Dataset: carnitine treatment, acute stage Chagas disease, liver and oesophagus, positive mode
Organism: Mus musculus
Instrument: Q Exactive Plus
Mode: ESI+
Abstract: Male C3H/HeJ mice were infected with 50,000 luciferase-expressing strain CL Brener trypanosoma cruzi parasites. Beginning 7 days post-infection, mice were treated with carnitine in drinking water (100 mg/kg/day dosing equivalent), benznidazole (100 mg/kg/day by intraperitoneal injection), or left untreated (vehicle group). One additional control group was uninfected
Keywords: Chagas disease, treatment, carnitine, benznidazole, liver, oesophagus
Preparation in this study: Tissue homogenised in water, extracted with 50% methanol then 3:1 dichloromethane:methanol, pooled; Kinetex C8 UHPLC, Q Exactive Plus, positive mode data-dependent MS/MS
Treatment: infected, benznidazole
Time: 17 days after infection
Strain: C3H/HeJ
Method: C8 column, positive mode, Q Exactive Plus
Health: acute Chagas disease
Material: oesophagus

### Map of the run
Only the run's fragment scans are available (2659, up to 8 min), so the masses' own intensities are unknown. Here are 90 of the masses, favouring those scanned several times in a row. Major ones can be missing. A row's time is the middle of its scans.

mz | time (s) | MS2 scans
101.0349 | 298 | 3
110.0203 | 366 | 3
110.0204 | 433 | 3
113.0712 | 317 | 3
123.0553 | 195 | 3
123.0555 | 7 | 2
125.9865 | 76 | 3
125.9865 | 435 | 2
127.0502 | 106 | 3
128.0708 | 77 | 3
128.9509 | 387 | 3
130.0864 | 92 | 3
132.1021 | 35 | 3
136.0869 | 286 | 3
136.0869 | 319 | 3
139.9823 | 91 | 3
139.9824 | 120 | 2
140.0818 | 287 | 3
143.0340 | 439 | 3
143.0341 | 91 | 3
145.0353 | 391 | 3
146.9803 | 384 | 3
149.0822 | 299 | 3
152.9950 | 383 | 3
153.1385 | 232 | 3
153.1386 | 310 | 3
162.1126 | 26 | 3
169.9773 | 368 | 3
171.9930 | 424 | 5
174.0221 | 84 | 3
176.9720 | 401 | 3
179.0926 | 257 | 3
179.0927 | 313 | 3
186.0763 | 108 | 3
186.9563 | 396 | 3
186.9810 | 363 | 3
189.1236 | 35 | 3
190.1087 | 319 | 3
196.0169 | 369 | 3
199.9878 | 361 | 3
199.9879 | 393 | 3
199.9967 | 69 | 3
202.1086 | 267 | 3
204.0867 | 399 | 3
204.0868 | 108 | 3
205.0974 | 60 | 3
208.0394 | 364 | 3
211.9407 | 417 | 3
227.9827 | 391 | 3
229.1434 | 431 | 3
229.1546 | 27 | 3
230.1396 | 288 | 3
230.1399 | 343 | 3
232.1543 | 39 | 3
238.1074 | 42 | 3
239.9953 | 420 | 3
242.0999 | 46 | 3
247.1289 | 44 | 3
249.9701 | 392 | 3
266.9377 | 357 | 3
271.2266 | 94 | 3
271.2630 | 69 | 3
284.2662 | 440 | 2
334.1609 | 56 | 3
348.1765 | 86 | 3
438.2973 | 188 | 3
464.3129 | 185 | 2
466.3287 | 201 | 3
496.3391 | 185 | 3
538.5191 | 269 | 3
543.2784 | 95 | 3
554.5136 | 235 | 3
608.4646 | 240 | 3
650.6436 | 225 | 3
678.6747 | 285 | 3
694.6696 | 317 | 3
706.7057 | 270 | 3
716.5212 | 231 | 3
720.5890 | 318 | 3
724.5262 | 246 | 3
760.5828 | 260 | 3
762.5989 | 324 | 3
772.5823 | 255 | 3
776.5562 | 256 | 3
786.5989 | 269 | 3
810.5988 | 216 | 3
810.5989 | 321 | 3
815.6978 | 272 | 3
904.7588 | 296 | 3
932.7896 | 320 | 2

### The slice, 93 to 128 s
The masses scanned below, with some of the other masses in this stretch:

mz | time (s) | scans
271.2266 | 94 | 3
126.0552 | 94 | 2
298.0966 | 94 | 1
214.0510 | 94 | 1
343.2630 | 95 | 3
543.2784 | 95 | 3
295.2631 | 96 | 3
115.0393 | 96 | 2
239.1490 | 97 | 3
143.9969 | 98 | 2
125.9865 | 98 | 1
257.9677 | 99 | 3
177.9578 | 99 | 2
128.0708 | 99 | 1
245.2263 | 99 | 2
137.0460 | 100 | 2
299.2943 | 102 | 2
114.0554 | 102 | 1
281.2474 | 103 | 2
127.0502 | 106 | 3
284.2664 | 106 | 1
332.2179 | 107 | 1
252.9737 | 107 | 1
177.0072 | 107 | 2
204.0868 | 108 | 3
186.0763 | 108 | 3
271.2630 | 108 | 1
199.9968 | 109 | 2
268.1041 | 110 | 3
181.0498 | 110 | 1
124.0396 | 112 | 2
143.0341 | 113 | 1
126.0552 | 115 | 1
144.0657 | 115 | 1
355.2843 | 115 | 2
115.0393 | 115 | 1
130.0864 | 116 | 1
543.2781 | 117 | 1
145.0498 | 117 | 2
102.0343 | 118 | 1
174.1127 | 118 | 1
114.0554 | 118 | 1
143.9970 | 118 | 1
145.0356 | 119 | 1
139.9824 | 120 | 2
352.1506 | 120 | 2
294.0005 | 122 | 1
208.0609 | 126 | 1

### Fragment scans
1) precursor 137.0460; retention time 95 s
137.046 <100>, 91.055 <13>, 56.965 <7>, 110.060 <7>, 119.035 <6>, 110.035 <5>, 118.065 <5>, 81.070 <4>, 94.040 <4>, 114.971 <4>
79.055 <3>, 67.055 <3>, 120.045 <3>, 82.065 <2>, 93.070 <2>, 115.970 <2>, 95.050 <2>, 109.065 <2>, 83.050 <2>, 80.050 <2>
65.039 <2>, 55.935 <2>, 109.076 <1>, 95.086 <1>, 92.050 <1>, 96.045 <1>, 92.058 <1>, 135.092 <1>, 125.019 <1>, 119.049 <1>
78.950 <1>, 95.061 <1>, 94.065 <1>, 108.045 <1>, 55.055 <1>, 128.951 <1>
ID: Likely formula C5H4N4O ([M+H]+, ion C5H5N4O+).

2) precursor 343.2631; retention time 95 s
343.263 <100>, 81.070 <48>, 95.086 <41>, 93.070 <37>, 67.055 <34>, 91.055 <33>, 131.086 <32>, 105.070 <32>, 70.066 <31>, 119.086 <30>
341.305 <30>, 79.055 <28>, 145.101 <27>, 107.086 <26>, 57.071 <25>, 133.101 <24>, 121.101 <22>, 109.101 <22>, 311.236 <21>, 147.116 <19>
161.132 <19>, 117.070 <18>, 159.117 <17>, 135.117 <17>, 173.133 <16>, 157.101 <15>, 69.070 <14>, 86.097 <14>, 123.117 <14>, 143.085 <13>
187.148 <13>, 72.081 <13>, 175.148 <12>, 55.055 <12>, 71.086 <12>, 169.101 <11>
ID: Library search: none. No formula scored well. Low-mass fragments fit 173.133 C13H17+, 161.132 C12H17+, 159.117 C12H15+, 157.101 C12H13+, 145.101 C11H13+, 143.085 C11H11+, 135.117 C10H15+, 133.101 C10H13+, 131.086 C10H11+, 123.117 C9H15+, 121.101 C9H13+, 119.086 C9H11+, 117.070 C9H9+, 109.101 C8H13+, 107.086 C8H11+, 105.070 C8H9+, 95.086 C7H11+, 93.070 C7H9+, 91.055 C7H7+, 86.097 C5H12N+, 81.070 C6H9+, 79.055 C6H7+, 72.081 C4H10N+, 71.086 C5H11+, 70.066 C4H8N+, 69.070 C5H9+, 67.055 C5H7+, 57.071 C4H9+, 55.055 C4H7+.

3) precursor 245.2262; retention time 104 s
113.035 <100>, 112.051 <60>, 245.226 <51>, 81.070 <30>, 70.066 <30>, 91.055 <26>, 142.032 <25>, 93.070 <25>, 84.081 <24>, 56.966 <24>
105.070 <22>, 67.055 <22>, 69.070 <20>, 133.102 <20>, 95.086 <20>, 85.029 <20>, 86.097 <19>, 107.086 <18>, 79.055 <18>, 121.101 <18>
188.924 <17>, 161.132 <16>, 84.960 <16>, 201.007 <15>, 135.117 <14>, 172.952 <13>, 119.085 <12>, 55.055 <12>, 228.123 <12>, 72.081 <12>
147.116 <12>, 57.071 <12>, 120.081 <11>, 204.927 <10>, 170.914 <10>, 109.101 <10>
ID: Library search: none. No formula scored well. Low-mass fragments fit 161.132 C12H17+, 135.117 C10H15+, 133.102 C10H13+, 121.101 C9H13+, 119.085 C9H11+, 109.101 C8H13+, 107.086 C8H11+, 105.070 C8H9+, 95.086 C7H11+, 93.070 C7H9+, 91.055 C7H7+, 81.070 C6H9+, 79.055 C6H7+, 69.070 C5H9+, 67.055 C5H7+, 57.071 C4H9+, 55.055 C4H7+.

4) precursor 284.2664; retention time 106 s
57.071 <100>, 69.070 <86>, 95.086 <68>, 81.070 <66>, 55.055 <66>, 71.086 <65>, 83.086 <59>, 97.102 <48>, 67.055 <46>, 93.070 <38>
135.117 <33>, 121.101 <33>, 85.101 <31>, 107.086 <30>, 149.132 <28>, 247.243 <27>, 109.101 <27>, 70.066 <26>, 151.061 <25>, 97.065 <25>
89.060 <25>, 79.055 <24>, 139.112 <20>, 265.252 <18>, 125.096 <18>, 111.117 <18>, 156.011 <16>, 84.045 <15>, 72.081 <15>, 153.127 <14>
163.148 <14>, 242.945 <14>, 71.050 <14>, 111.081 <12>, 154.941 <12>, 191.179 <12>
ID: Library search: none. No formula scored well. Low-mass fragments fit 84.045 C4H6NO+, 83.086 C6H11+, 81.070 C6H9+, 79.055 C6H7+, 72.081 C4H10N+, 71.086 C5H11+, 71.050 C4H7O+, 70.066 C4H8N+, 69.070 C5H9+, 67.055 C5H7+, 57.071 C4H9+, 55.055 C4H7+.

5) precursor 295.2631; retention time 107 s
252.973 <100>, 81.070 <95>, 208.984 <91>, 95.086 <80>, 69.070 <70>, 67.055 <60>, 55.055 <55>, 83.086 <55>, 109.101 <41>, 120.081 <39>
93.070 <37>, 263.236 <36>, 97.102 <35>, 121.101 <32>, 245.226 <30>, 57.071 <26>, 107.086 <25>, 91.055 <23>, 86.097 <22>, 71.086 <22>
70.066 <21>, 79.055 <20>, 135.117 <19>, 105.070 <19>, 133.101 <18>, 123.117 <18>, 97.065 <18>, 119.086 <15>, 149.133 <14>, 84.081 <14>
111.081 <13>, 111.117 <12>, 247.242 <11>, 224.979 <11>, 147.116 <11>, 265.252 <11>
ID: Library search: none. No formula scored well. Low-mass fragments fit 149.133 C11H17+, 135.117 C10H15+, 123.117 C9H15+, 121.101 C9H13+, 111.117 C8H15+, 111.081 C7H11O+, 109.101 C8H13+, 107.086 C8H11+, 97.102 C7H13+, 97.065 C6H9O+, 95.086 C7H11+, 93.070 C7H9+, 91.055 C7H7+, 86.097 C5H12N+, 84.081 C5H10N+, 83.086 C6H11+, 81.070 C6H9+, 79.055 C6H7+, 71.086 C5H11+, 70.066 C4H8N+, 69.070 C5H9+, 67.055 C5H7+, 57.071 C4H9+, 55.055 C4H7+.

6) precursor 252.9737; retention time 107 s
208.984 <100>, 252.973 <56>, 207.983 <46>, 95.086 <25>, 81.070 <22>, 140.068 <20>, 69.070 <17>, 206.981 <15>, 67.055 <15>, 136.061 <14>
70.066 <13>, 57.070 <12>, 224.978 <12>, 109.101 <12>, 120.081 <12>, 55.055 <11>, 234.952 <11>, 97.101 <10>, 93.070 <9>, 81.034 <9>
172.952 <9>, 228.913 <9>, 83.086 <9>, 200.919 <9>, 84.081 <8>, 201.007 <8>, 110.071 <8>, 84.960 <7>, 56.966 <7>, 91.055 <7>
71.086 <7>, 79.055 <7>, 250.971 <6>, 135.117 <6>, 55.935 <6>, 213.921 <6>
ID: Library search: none. No formula scored well. Losses from the precursor: CO2 to 208.984.

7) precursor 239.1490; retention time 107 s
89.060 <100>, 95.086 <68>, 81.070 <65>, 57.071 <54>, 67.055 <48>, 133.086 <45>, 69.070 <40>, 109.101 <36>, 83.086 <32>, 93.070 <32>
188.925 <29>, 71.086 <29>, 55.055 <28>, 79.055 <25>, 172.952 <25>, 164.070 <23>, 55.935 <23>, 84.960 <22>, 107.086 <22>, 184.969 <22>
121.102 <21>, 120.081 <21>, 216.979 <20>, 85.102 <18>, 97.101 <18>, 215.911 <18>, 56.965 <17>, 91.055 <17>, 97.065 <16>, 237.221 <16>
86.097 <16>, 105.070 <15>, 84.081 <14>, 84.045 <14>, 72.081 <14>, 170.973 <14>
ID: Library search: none. No formula scored well. Low-mass fragments fit 133.086 C6H13O3+, 120.081 C8H10N+, 89.060 C4H9O2+, 86.097 C5H12N+, 85.102 C6H13+, 84.081 C5H10N+, 84.045 C4H6NO+, 72.081 C4H10N+, 71.086 C5H11+, 67.055 C5H7+, 57.071 C4H9+, 55.055 C4H7+.

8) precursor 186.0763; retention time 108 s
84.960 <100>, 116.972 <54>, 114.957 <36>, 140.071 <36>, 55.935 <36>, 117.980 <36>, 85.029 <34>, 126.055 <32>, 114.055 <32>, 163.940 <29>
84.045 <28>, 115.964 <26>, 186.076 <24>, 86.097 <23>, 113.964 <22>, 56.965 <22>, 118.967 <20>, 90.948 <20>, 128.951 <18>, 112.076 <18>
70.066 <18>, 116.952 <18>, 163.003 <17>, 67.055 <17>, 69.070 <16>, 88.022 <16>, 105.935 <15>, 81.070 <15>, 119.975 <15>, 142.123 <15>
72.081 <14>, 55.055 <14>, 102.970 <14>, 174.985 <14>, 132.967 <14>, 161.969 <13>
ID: The ion is C8H12NO4+. A better scan would help confirm this. Some main peaks are unassigned, so the spectrum may be mixed.

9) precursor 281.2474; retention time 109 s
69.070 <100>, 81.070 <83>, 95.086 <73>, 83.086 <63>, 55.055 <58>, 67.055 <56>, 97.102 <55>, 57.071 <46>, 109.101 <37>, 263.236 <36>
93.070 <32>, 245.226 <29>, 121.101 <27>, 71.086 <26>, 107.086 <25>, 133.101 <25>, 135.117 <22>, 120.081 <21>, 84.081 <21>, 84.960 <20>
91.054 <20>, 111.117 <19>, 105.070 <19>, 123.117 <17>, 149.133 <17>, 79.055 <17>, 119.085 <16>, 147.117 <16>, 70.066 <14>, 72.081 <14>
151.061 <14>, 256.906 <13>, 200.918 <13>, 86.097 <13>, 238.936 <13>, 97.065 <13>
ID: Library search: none. No formula scored well. Low-mass fragments fit 149.133 C11H17+, 135.117 C10H15+, 123.117 C9H15+, 121.101 C9H13+, 111.117 C8H15+, 109.101 C8H13+, 107.086 C8H11+, 97.102 C7H13+, 97.065 C6H9O+, 95.086 C7H11+, 93.070 C7H9+, 83.086 C6H11+, 81.070 C6H9+, 79.055 C6H7+, 72.081 C4H10N+, 71.086 C5H11+, 70.066 C4H8N+, 69.070 C5H9+, 67.055 C5H7+, 57.071 C4H9+, 55.055 C4H7+.

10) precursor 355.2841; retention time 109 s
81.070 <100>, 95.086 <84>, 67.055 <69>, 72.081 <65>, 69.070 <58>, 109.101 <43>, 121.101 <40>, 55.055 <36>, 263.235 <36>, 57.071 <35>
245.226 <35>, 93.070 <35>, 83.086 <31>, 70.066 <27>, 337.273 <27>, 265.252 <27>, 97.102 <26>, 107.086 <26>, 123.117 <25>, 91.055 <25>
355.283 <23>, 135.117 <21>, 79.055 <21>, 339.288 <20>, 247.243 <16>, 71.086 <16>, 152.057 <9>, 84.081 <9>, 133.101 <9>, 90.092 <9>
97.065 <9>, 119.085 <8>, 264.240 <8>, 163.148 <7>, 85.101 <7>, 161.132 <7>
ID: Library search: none. No formula scored well. Low-mass fragments fit 135.117 C10H15+, 133.101 C10H13+, 123.117 C9H15+, 121.101 C9H13+, 119.085 C9H11+, 109.101 C8H13+, 107.086 C8H11+, 97.102 C7H13+, 97.065 C6H9O+, 95.086 C7H11+, 93.070 C7H9+, 91.055 C7H7+, 90.092 C4H12NO+, 85.101 C6H13+, 84.081 C5H10N+, 83.086 C6H11+, 81.070 C6H9+, 79.055 C6H7+, 72.081 C4H10N+, 71.086 C5H11+, 70.066 C4H8N+, 69.070 C5H9+, 67.055 C5H7+, 57.071 C4H9+, 55.055 C4H7+.

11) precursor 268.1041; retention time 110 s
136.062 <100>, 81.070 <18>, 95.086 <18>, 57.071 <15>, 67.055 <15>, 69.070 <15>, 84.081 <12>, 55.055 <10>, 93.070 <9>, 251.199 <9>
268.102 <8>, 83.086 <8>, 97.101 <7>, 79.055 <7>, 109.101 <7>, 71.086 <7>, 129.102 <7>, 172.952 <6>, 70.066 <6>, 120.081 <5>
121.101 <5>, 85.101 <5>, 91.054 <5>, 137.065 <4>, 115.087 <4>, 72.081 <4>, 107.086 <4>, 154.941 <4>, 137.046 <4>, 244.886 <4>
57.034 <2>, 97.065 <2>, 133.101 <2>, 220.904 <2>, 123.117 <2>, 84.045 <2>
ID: [M+H]+ of C10H13N5O4; probably Adenosine, Nc1ncnc2c1ncn2C1OC(CO)C(O)C1O or a near isomer.
Peak assignments: m/z 55.055 C4H7+; m/z 57.071 C4H9+; m/z 67.055 C5H7+; m/z 69.070 C5H9+; m/z 70.066 C4H8N+; m/z 71.086 C5H11+; m/z 72.081 C4H10N+; m/z 79.055 C6H7+; m/z 81.070 C6H9+; m/z 83.086 C6H11+; m/z 84.081 C5H10N+; m/z 91.054 C7H7+; m/z 93.070 C7H9+; m/z 95.086 C7H11+; m/z 97.101 C7H13+; m/z 115.087 C5H11N2O+; m/z 120.081 C8H10N+; m/z 136.062 C5H6N5+; m/z 137.046 C5H5N4O+; m/z 268.102 C10H14N5O4+ precursor
Ranked candidates for C10H13N5O4 [M+H]+: Adenosine, Nc1ncnc2c1ncn2C1OC(CO)C(O)C1O (0.48); none of these (0.52)

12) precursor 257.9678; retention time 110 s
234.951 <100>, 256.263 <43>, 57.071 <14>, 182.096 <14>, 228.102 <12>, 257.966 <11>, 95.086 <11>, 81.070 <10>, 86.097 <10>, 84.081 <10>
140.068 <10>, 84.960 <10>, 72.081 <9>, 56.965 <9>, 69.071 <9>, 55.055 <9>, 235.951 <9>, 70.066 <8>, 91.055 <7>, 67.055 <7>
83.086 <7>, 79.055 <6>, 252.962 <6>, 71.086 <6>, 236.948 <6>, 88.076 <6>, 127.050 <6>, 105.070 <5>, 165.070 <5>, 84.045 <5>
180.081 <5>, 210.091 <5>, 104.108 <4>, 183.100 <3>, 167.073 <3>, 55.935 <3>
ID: Reads as inorganic or metal-containing ion. A better scan would help confirm this.

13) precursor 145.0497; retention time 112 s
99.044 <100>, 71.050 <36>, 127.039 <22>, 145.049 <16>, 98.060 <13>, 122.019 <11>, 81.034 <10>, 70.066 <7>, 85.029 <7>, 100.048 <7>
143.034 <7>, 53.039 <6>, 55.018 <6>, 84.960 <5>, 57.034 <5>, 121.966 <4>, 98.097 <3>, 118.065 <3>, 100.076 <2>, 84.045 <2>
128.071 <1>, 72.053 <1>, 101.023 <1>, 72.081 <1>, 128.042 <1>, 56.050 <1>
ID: The ion is C6H9O4+.
Peak assignments: m/z 53.039 C4H5+ loss of C2H4O4; m/z 55.018 C3H3O+ loss of C3H6O3; m/z 57.034 C3H5O+ loss of C3H4O3; m/z 71.050 C4H7O+ loss of C2H2O3; m/z 81.034 C5H5O+ loss of CH2O2 + H2O; m/z 85.029 C4H5O2+ loss of C2H4O2; m/z 99.044 C5H7O2+ loss of CH2O2; m/z 127.039 C6H7O3+ loss of H2O; m/z 145.049 C6H9O4+ precursor

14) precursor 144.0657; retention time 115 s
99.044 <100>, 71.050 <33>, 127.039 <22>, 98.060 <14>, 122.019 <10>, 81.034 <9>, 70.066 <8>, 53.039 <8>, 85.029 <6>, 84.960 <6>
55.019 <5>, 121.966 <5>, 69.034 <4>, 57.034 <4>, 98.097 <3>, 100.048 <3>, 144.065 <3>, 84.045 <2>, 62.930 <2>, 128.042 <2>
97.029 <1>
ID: The ion is C6H10NO3+.
Peak assignments: m/z 53.039 C4H5+ loss of C2H5NO3; m/z 55.019 C3H3O+ loss of C3H7NO2; m/z 57.034 C3H5O+ loss of C3H5NO2; m/z 69.034 C4H5O+ loss of C2H5NO2; m/z 71.050 C4H7O+ loss of C2H3NO2; m/z 81.034 C5H5O+ loss of CH5NO2; m/z 85.029 C4H5O2+ loss of C2H5NO; m/z 99.044 C5H7O2+ loss of CH3NO; m/z 127.039 C6H7O3+ loss of NH3; m/z 144.065 C6H10NO3+ precursor

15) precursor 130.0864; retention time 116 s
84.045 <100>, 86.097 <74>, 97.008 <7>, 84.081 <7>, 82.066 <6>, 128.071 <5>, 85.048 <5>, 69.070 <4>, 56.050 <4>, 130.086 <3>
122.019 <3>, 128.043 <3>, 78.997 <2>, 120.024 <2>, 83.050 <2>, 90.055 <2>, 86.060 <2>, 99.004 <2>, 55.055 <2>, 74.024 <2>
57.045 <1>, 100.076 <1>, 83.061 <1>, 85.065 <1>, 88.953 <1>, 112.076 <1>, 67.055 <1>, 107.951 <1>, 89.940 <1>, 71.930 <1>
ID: The ion is C6H12NO2+.
Peak assignments: m/z 69.070 C5H9+ loss of CH3NO2; m/z 82.066 C5H8N+ loss of CH4O2; m/z 84.045 C4H6NO+ loss of C2H6O; m/z 84.081 C5H10N+ loss of CH2O2; m/z 86.097 C5H12N+ loss of CO2; m/z 130.086 C6H12NO2+ precursor

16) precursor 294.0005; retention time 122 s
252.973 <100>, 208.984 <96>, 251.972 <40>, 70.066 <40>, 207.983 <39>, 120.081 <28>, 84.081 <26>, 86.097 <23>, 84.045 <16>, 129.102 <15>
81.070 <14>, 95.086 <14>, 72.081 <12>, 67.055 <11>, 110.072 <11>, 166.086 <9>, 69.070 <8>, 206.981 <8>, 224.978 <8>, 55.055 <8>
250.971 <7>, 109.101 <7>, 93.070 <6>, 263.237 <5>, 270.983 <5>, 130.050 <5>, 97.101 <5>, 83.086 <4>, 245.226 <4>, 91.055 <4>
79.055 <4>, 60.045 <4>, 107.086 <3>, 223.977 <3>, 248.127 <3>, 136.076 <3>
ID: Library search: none. No formula scored well. Low-mass fragments fit 93.070 C7H9+, 86.097 C5H12N+, 84.081 C5H10N+, 84.045 C4H6NO+, 81.070 C6H9+, 72.081 C4H10N+, 70.066 C4H8N+, 69.070 C5H9+, 67.055 C5H7+, 55.055 C4H7+.

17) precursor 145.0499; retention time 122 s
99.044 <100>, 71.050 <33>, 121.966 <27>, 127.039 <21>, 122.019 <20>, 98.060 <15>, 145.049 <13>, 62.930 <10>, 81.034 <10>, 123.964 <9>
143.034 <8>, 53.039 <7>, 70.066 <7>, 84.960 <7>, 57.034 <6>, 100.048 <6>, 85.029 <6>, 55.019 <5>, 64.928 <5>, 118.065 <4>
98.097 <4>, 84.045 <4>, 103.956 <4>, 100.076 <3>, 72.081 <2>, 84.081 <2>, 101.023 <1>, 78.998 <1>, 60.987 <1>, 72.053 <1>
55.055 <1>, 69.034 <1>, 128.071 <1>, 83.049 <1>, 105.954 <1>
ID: The ion is C6H9O4+.
Peak assignments: m/z 53.039 C4H5+ loss of C2H4O4; m/z 55.019 C3H3O+ loss of C3H6O3; m/z 57.034 C3H5O+ loss of C3H4O3; m/z 71.050 C4H7O+ loss of C2H2O3; m/z 81.034 C5H5O+ loss of CH2O2 + H2O; m/z 85.029 C4H5O2+ loss of C2H4O2; m/z 99.044 C5H7O2+ loss of CH2O2; m/z 127.039 C6H7O3+ loss of H2O; m/z 145.049 C6H9O4+ precursor

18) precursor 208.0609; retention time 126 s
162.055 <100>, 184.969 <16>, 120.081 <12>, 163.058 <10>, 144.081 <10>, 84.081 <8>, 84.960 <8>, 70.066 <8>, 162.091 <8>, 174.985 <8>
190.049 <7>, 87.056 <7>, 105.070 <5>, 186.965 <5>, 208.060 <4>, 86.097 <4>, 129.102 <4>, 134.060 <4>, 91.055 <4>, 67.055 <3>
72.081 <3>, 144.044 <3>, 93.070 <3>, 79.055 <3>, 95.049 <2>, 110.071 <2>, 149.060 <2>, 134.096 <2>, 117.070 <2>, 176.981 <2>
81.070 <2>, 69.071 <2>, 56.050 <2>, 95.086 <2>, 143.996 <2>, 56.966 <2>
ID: Ion formula probably C10H10NO4+.
Peak assignments: m/z 105.070 C8H9+; m/z 120.081 C8H10N+ loss of C2O4; m/z 162.055 C9H8NO2+ loss of CH2O2; m/z 190.049 C10H8NO3+ loss of H2O; m/z 208.060 C10H10NO4+ precursor

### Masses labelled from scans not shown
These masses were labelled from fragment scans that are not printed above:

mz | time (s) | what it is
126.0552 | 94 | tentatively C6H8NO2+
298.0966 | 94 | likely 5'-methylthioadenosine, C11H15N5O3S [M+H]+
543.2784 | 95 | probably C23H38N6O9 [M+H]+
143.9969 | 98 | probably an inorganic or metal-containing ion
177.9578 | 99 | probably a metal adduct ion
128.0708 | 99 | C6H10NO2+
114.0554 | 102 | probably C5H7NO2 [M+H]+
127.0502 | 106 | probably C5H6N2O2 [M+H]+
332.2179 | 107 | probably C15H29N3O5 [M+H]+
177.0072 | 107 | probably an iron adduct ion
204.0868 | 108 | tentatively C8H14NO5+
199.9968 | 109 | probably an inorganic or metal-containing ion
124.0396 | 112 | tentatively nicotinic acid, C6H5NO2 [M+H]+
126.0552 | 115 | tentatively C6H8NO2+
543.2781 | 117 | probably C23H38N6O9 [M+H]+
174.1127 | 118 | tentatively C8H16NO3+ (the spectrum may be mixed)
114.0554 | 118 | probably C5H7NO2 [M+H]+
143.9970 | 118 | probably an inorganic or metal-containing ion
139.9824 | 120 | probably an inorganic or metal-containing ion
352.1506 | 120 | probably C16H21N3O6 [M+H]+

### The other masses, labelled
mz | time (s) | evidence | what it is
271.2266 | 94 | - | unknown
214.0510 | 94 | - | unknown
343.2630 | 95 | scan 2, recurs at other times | unknown (perhaps background, or a peak's tail)
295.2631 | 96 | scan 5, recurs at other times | unknown (perhaps background, or a peak's tail)
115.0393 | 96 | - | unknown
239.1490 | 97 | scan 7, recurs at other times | unknown (perhaps background, or a peak's tail)
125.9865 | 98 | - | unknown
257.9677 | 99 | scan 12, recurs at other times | probably an inorganic or metal-containing ion (perhaps background, or a peak's tail)
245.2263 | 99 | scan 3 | unknown
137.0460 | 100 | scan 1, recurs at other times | probably C5H4N4O [M+H]+ (perhaps background, or a peak's tail)
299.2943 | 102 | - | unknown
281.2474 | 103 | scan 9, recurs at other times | unknown (perhaps background, or a peak's tail)
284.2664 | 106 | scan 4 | unknown
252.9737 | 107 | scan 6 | unknown
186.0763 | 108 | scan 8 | probably C8H12NO4+ (the spectrum may be mixed)
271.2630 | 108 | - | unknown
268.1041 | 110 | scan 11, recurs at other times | likely Adenosine or an isomer, C10H13N5O4 [M+H]+ (perhaps background, or a peak's tail)
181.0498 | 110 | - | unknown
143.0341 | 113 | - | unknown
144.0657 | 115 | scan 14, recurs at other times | C6H10NO3+ (perhaps background, or a peak's tail)
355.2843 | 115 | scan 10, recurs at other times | unknown (perhaps background, or a peak's tail)
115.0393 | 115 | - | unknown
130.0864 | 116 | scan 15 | C6H12NO2+
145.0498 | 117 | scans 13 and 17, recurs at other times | C6H9O4+ (perhaps background, or a peak's tail)
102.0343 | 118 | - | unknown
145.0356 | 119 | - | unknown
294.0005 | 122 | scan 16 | unknown
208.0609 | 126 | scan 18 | tentatively C10H10NO4+